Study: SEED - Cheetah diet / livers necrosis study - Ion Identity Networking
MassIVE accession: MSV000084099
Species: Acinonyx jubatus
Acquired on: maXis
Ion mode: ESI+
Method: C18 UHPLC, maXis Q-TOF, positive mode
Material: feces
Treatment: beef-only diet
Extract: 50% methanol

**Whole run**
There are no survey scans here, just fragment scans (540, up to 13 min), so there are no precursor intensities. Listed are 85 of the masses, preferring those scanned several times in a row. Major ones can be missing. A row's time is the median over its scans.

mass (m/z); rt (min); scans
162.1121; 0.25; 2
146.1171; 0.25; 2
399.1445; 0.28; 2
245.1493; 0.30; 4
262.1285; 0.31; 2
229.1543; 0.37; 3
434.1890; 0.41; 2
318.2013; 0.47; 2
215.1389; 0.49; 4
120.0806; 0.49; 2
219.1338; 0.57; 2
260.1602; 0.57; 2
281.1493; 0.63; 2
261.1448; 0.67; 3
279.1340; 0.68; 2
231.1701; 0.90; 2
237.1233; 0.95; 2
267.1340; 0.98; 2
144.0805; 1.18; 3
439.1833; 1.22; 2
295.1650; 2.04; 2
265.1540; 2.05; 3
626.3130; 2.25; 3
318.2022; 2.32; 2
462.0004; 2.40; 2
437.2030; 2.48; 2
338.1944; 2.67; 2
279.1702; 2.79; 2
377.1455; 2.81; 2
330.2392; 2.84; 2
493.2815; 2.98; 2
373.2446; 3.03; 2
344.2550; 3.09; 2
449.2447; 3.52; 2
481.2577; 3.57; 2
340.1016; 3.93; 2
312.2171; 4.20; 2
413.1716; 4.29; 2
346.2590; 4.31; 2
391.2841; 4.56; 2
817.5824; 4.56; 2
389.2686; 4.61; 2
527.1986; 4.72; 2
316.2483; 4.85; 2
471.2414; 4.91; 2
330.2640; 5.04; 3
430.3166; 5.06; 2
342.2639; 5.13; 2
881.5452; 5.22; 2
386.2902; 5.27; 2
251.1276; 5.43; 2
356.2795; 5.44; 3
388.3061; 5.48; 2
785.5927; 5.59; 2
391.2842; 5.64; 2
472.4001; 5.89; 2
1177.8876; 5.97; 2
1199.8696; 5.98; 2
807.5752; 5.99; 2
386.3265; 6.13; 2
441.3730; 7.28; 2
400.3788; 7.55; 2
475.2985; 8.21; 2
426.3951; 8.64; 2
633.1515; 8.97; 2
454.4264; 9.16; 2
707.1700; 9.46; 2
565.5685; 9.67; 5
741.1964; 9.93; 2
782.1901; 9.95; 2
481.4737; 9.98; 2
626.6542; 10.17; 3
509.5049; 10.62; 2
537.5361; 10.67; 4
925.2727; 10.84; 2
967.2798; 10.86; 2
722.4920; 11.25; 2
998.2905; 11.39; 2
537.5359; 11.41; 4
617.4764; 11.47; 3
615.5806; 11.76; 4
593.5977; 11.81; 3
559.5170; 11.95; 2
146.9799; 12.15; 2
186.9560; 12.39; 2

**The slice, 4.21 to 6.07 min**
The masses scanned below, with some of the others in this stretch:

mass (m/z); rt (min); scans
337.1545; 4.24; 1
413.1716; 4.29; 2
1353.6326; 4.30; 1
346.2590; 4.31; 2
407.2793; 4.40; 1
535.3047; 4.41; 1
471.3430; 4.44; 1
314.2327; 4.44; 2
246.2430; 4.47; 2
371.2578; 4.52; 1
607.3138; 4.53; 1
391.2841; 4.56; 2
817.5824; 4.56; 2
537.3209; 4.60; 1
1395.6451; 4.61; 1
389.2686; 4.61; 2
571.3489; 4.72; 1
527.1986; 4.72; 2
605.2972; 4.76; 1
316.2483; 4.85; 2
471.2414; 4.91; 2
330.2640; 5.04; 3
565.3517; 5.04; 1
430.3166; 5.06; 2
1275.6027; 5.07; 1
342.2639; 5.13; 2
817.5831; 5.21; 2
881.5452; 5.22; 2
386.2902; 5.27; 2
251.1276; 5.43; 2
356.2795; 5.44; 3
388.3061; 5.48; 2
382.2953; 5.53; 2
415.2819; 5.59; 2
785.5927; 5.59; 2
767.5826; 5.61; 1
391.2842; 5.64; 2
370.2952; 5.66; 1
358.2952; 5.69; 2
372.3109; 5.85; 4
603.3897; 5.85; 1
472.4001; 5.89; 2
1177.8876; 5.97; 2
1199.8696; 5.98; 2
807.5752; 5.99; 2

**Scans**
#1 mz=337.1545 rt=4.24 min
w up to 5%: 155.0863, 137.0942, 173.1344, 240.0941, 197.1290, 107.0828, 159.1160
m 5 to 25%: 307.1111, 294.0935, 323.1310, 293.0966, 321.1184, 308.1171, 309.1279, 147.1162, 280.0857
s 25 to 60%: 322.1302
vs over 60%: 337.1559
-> Best ion formula, uncertain: C20H21N2O3+. This scan alone may not settle the call.

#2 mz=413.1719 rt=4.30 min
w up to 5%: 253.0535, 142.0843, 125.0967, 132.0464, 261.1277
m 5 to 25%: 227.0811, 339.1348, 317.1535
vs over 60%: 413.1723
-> Best ion formula, uncertain: C23H21N6O2+.
Assigned peaks: m/z 413.1723 precursor; m/z 339.1348 C20H15N6+ (C3H6O2 lost); m/z 261.1277 C19H17O+; m/z 227.0811 C13H11N2O2+; m/z 125.0967 C8H13O+

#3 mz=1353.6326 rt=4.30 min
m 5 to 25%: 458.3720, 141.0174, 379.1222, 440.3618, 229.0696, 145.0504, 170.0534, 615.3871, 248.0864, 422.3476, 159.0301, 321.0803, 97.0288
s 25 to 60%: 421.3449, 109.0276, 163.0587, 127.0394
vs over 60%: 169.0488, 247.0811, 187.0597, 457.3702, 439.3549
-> C63H101O31+; most likely C63H100O31 as [M+H]+. No structure assigned. Likely class: Organooxygen compounds.
Candidates for C63H100O31 [M+H]+, with the chance of each: CC(=O)OCC1OC(OC2C(O)COC(OC3C(O)C(C)(C)CC4C5=CCC6C7(C)CCC(OC8OC(C(=O)O)C(O)C(O)C8OC8OC(CO)C(O)C(O)C8OC8OC(CO)C(O)C(O)C8O)C(C)(CO)C7CCC6(C)C5(C)CCC43C)C2O)C(O)C(O)C1OC(C)=O (in silico): 0.07; CC(=O)OCC1OC(OC2C(O)COC(OC3C(O)C(C)(C)CC4C5=CCC6C7(C)CCC(OC8OC(C(=O)O)C(O)C(O)C8OC8OC(CO)C(O)C(O)C8OC8OC(CO)C(O)C(O)C8O)C(C)(CO)C7CCC6(C)C5(C)CCC43C)C2O)C(O)C(OC(C)=O)C1O (in silico): 0.05; something else: 0.88
Assigned peaks: m/z 439.3549 C30H47O2+; m/z 421.3449 C30H45O+; m/z 379.1222 C15H23O11+; m/z 321.0803 C12H17O10+; m/z 247.0811 C10H15O7+; m/z 229.0696 C10H13O6+; m/z 187.0597 C8H11O5+; m/z 169.0488 C8H9O4+; m/z 141.0174 C6H5O4+; m/z 127.0394 C6H7O3+; m/z 109.0276 C6H5O2+; m/z 97.0288 C5H5O2+

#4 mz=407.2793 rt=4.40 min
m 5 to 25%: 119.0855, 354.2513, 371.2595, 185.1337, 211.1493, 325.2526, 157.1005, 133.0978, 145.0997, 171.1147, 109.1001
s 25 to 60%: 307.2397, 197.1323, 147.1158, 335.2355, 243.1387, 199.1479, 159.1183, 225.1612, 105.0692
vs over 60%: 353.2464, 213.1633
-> [M+H]+ of C24H38O5, probably 3-alpha-7-beta-12-keto, CC(CCC(=O)O)C1CCC2C3C(O)CC4CC(O)CCC4(C)C3CC(=O)C12C. Likely class: Steroids and steroid derivatives.
Candidates for C24H38O5 [M+H]+, with the chance of each: 3-alpha-7-beta-12-keto, CC(CCC(=O)O)C1CCC2C3C(O)CC4CC(O)CCC4(C)C3CC(=O)C12C: 0.78; CC(CCC(=O)O)C1CC(=O)C2C3CCC4CC(O)CCC4(C)C3CC(O)C12C: 0.03; something else: 0.19
Assigned peaks: m/z 353.2464 C24H33O2+ (3 H2O lost); m/z 335.2355 C24H31O+; m/z 325.2526 C23H33O+; m/z 213.1633 C16H21+; m/z 199.1479 C15H19+; m/z 197.1323 C15H17+; m/z 157.1005 C12H13+; m/z 147.1158 C11H15+; m/z 119.0855 C9H11+; m/z 109.1001 C8H13+; m/z 105.0692 C8H9+

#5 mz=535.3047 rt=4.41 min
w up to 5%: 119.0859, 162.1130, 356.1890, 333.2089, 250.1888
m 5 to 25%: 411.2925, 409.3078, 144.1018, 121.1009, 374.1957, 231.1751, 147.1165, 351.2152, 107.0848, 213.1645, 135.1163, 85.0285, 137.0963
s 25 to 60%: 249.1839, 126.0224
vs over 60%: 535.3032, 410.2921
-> Best ion formula, uncertain: C25H47N2O8S+.
Candidates for C25H46N2O8S [M+H]+, with the chance of each: C[N+](C)(C)CC(CC(=O)[O-])OC(=O)CCCCCCCC=CCCCCCC(=O)NCCS(=O)(=O)O (in silico): 0.22; something else: 0.78
Assigned peaks: m/z 535.3032 precursor; m/z 410.2921 C20H44NO5S+; m/z 356.1890 C18H30NO4S+; m/z 351.2152 C20H31O5+; m/z 333.2089 C17H33O4S+; m/z 249.1839 C16H25O2+; m/z 162.1130 C7H16NO3+; m/z 147.1165 C11H15+; m/z 144.1018 C7H14NO2+; m/z 137.0963 C9H13O+; m/z 135.1163 C10H15+; m/z 126.0224 C2H8NO3S+; m/z 121.1009 C9H13+; m/z 119.0859 C9H11+; m/z 107.0848 C8H11+; m/z 85.0285 C4H5O2+

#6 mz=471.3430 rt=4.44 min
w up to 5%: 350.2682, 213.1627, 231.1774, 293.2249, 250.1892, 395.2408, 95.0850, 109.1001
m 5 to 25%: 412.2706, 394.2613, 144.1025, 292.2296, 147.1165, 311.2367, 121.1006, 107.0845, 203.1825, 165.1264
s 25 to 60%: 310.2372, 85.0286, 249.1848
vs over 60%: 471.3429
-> Best ion formula, uncertain: C25H47N2O6+.
Assigned peaks: m/z 471.3429 precursor; m/z 350.2682 C21H36NO3+; m/z 311.2367 C22H31O+; m/z 310.2372 C18H32NO3+; m/z 293.2249 C22H29+; m/z 249.1848 C16H25O2+; m/z 213.1627 C16H21+; m/z 165.1264 C11H17O+; m/z 147.1165 C11H15+; m/z 144.1025 C7H14NO2+; m/z 121.1006 C9H13+; m/z 109.1001 C8H13+; m/z 107.0845 C8H11+; m/z 95.0850 C7H11+; m/z 85.0286 C4H5O2+

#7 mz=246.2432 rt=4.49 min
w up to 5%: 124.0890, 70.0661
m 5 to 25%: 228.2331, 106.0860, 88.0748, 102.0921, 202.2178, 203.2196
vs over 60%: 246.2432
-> Composition C14H32NO2+; not identified further. This scan alone may not settle the call.

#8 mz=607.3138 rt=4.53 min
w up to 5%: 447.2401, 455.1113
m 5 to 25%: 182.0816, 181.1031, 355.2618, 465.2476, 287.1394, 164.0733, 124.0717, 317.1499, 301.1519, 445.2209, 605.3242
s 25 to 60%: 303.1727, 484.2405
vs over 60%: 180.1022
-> C33H43N4O7+; most likely C33H42N4O7 as [M+H]+. No structure assigned. Likely class: Tetrapyrroles and derivatives.
Assigned peaks: m/z 465.2476 C26H33N4O4+; m/z 355.2618 C24H35O2+; m/z 317.1499 C17H21N2O4+; m/z 287.1394 C16H19N2O3+; m/z 182.0816 C9H12NO3+; m/z 180.1022 C10H14NO2+

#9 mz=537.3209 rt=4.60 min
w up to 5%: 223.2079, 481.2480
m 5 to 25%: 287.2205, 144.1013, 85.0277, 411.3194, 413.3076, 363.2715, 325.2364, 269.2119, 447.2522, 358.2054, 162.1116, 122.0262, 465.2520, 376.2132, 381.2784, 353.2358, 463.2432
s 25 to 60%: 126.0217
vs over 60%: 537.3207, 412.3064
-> C25H49N2O8S+; most likely C25H48N2O8S as [M+H]+. No structure assigned. Likely class: Fatty Acyls.
Candidates for C25H48N2O8S [M+H]+, with the chance of each: C[N+](C)(C)CC(CC(=O)[O-])OC(=O)CCCCCCCCCCCCCCC(=O)NCCS(=O)(=O)O (in silico): 0.22; something else: 0.78
Assigned peaks: m/z 537.3207 precursor; m/z 465.2520 C22H41O8S+ (C3H8N2 lost); m/z 447.2522 C21H39N2O6S+ (C4H10O2 lost); m/z 412.3064 C23H42NO5+; m/z 411.3194 C23H43N2O4+; m/z 381.2784 C18H41N2O4S+; m/z 376.2132 C18H34NO5S+; m/z 363.2715 C23H39OS+; m/z 358.2054 C18H32NO4S+; m/z 353.2358 C17H37O5S+; m/z 325.2364 C19H33O4+; m/z 287.2205 C16H31O4+; m/z 162.1116 C7H16NO3+; m/z 144.1013 C7H14NO2+; m/z 126.0217 C2H8NO3S+; m/z 122.0262 C3H8NO2S+; m/z 85.0277 C4H5O2+

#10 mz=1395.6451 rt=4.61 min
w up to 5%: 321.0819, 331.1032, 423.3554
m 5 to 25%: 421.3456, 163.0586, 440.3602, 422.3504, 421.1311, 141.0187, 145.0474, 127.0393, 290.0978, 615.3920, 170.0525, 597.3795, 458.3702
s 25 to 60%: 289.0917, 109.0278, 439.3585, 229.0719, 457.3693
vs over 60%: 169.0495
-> Low-mass fragments fit 169.0495 C8H9O4+, 127.0393 C6H7O3+.

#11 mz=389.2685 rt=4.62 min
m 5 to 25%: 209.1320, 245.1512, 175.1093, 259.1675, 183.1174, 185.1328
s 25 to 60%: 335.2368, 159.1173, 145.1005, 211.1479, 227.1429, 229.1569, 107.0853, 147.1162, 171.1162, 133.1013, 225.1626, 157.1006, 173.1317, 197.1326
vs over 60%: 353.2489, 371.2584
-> Composition C24H37O4+; not identified further. Likely class: Steroids and steroid derivatives.
Assigned peaks: m/z 371.2584 C24H35O3+ (H2O lost); m/z 335.2368 C24H31O+ (3 H2O lost); m/z 227.1429 C16H19O+; m/z 225.1626 C17H21+; m/z 211.1479 C16H19+; m/z 209.1320 C16H17+; m/z 197.1326 C15H17+; m/z 185.1328 C14H17+; m/z 183.1174 C14H15+; m/z 173.1317 C13H17+; m/z 171.1162 C13H15+; m/z 159.1173 C12H15+; m/z 157.1006 C12H13+; m/z 147.1162 C11H15+; m/z 145.1005 C11H13+; m/z 133.1013 C10H13+; m/z 107.0853 C8H11+

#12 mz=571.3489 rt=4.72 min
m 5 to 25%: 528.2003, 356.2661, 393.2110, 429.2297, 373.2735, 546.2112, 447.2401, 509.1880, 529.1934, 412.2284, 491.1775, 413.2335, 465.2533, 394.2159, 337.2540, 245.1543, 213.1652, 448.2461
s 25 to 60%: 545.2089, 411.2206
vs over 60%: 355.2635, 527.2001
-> C30H51O10+; most likely C30H50O10 as [M+H]+. No structure assigned. Some main peaks are unassigned, so the spectrum may be mixed.

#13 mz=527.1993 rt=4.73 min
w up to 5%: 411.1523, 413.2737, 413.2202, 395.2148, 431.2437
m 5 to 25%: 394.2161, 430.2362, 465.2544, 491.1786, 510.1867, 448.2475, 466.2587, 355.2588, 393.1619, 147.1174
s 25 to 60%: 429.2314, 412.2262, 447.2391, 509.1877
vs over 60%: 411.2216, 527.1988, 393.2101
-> Mass differences fit H2O to 509.1877, 2 H2O to 491.1786.

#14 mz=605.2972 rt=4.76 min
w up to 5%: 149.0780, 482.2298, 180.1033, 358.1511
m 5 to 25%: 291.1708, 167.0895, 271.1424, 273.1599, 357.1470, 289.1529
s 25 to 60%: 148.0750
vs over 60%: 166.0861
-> C33H41N4O7+; most likely C33H40N4O7 as [M+H]+. No structure assigned. Likely class: Tetrapyrroles and derivatives.
Assigned peaks: m/z 357.1470 C24H21O3+; m/z 291.1708 C16H23N2O3+; m/z 273.1599 C16H21N2O2+; m/z 166.0861 C9H12NO2+; m/z 148.0750 C9H10NO+

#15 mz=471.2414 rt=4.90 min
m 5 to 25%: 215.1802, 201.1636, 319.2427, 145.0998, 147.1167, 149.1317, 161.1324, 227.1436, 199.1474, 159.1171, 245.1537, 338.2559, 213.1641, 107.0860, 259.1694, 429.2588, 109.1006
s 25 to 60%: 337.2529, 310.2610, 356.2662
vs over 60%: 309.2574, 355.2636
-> C24H39O7S+; most likely C24H38O7S as [M+H]+. No structure assigned.

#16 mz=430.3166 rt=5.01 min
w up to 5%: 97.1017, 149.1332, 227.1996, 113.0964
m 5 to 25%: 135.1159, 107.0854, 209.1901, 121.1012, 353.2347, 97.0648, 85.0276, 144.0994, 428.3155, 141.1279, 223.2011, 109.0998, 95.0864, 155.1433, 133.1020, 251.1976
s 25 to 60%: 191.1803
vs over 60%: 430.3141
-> Composition C23H44NO6+; not identified further. Likely class: Fatty Acyls.
Assigned peaks: m/z 430.3141 precursor; m/z 227.1996 C14H27O2+; m/z 209.1901 C14H25O+; m/z 155.1433 C10H19O+; m/z 141.1279 C9H17O+; m/z 135.1159 C10H15+; m/z 121.1012 C9H13+; m/z 113.0964 C7H13O+; m/z 107.0854 C8H11+; m/z 97.1017 C7H13+; m/z 97.0648 C6H9O+; m/z 85.0276 C4H5O2+

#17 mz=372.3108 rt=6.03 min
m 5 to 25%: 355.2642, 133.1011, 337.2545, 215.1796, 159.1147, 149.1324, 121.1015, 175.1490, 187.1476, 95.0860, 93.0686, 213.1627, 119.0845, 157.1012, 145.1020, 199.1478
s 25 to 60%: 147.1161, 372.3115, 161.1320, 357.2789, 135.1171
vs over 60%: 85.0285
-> Best ion formula, uncertain: C21H42NO4+.
Assigned peaks: m/z 372.3115 precursor; m/z 199.1478 C15H19+; m/z 187.1476 C14H19+; m/z 161.1320 C12H17+; m/z 157.1012 C12H13+; m/z 149.1324 C11H17+; m/z 147.1161 C11H15+; m/z 135.1171 C10H15+; m/z 133.1011 C10H13+; m/z 121.1015 C9H13+; m/z 119.0845 C9H11+; m/z 95.0860 C7H11+; m/z 85.0285 C4H5O2+

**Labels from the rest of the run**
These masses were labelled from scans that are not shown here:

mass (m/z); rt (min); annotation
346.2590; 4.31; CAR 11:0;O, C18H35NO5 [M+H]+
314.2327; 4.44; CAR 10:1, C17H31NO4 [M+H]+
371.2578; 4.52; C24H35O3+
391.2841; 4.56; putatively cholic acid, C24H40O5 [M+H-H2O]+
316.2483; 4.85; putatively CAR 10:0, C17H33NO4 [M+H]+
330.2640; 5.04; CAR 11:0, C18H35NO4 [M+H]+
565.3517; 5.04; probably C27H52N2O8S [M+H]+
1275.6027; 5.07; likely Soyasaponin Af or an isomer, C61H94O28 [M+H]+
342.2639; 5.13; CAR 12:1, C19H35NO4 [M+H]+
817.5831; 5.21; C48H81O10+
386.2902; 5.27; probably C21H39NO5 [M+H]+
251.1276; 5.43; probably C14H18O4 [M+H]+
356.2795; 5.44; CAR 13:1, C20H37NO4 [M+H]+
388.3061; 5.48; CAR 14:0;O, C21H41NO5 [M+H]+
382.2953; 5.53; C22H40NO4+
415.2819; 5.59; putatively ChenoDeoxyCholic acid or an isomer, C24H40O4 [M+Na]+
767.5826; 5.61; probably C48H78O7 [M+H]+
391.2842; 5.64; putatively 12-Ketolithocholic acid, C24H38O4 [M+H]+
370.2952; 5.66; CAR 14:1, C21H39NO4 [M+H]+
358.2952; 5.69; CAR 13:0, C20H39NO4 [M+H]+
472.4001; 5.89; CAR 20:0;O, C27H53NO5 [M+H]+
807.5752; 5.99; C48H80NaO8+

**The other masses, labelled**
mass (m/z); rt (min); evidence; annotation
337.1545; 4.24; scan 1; tentatively C20H21N2O3+
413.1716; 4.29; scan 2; tentatively C23H21N6O2+
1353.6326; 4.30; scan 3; probably C63H100O31 [M+H]+
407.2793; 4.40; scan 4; likely 3-alpha-7-beta-12-keto, C24H38O5 [M+H]+
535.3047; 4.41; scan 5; tentatively C25H47N2O8S+
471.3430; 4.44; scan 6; tentatively C25H47N2O6+
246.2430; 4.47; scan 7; probably C14H32NO2+
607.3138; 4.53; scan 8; probably C33H42N4O7 [M+H]+
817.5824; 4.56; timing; probably [2M+H]+ of the molecule that gives 391.2841 (putatively cholic acid)
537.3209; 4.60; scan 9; probably C25H48N2O8S [M+H]+
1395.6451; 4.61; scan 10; unassigned
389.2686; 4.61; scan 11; C24H37O4+
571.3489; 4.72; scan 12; probably C30H50O10 [M+H]+ (the spectrum may be mixed)
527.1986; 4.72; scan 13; unassigned
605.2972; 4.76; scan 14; probably C33H40N4O7 [M+H]+
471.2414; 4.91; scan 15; probably C24H38O7S [M+H]+
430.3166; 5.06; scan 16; C23H44NO6+
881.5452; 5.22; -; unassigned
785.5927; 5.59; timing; probably [2M+H]+ of the molecule that gives 415.2819 (putatively ChenoDeoxyCholic acid or an isomer)
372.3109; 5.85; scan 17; tentatively C21H42NO4+
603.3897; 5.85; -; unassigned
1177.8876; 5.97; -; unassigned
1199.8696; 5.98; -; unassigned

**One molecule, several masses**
- At 4.56 min, 2 masses probably come from one molecule, putatively cholic acid (C24H40O5): 391.2841 [M+H-H2O]+ and 817.5824 [2M+H]+.
- At 5.59 min, 2 masses probably come from one molecule, putatively ChenoDeoxyCholic acid or an isomer (C24H40O4): 415.2819 [M+Na]+ and 785.5927 [2M+H]+.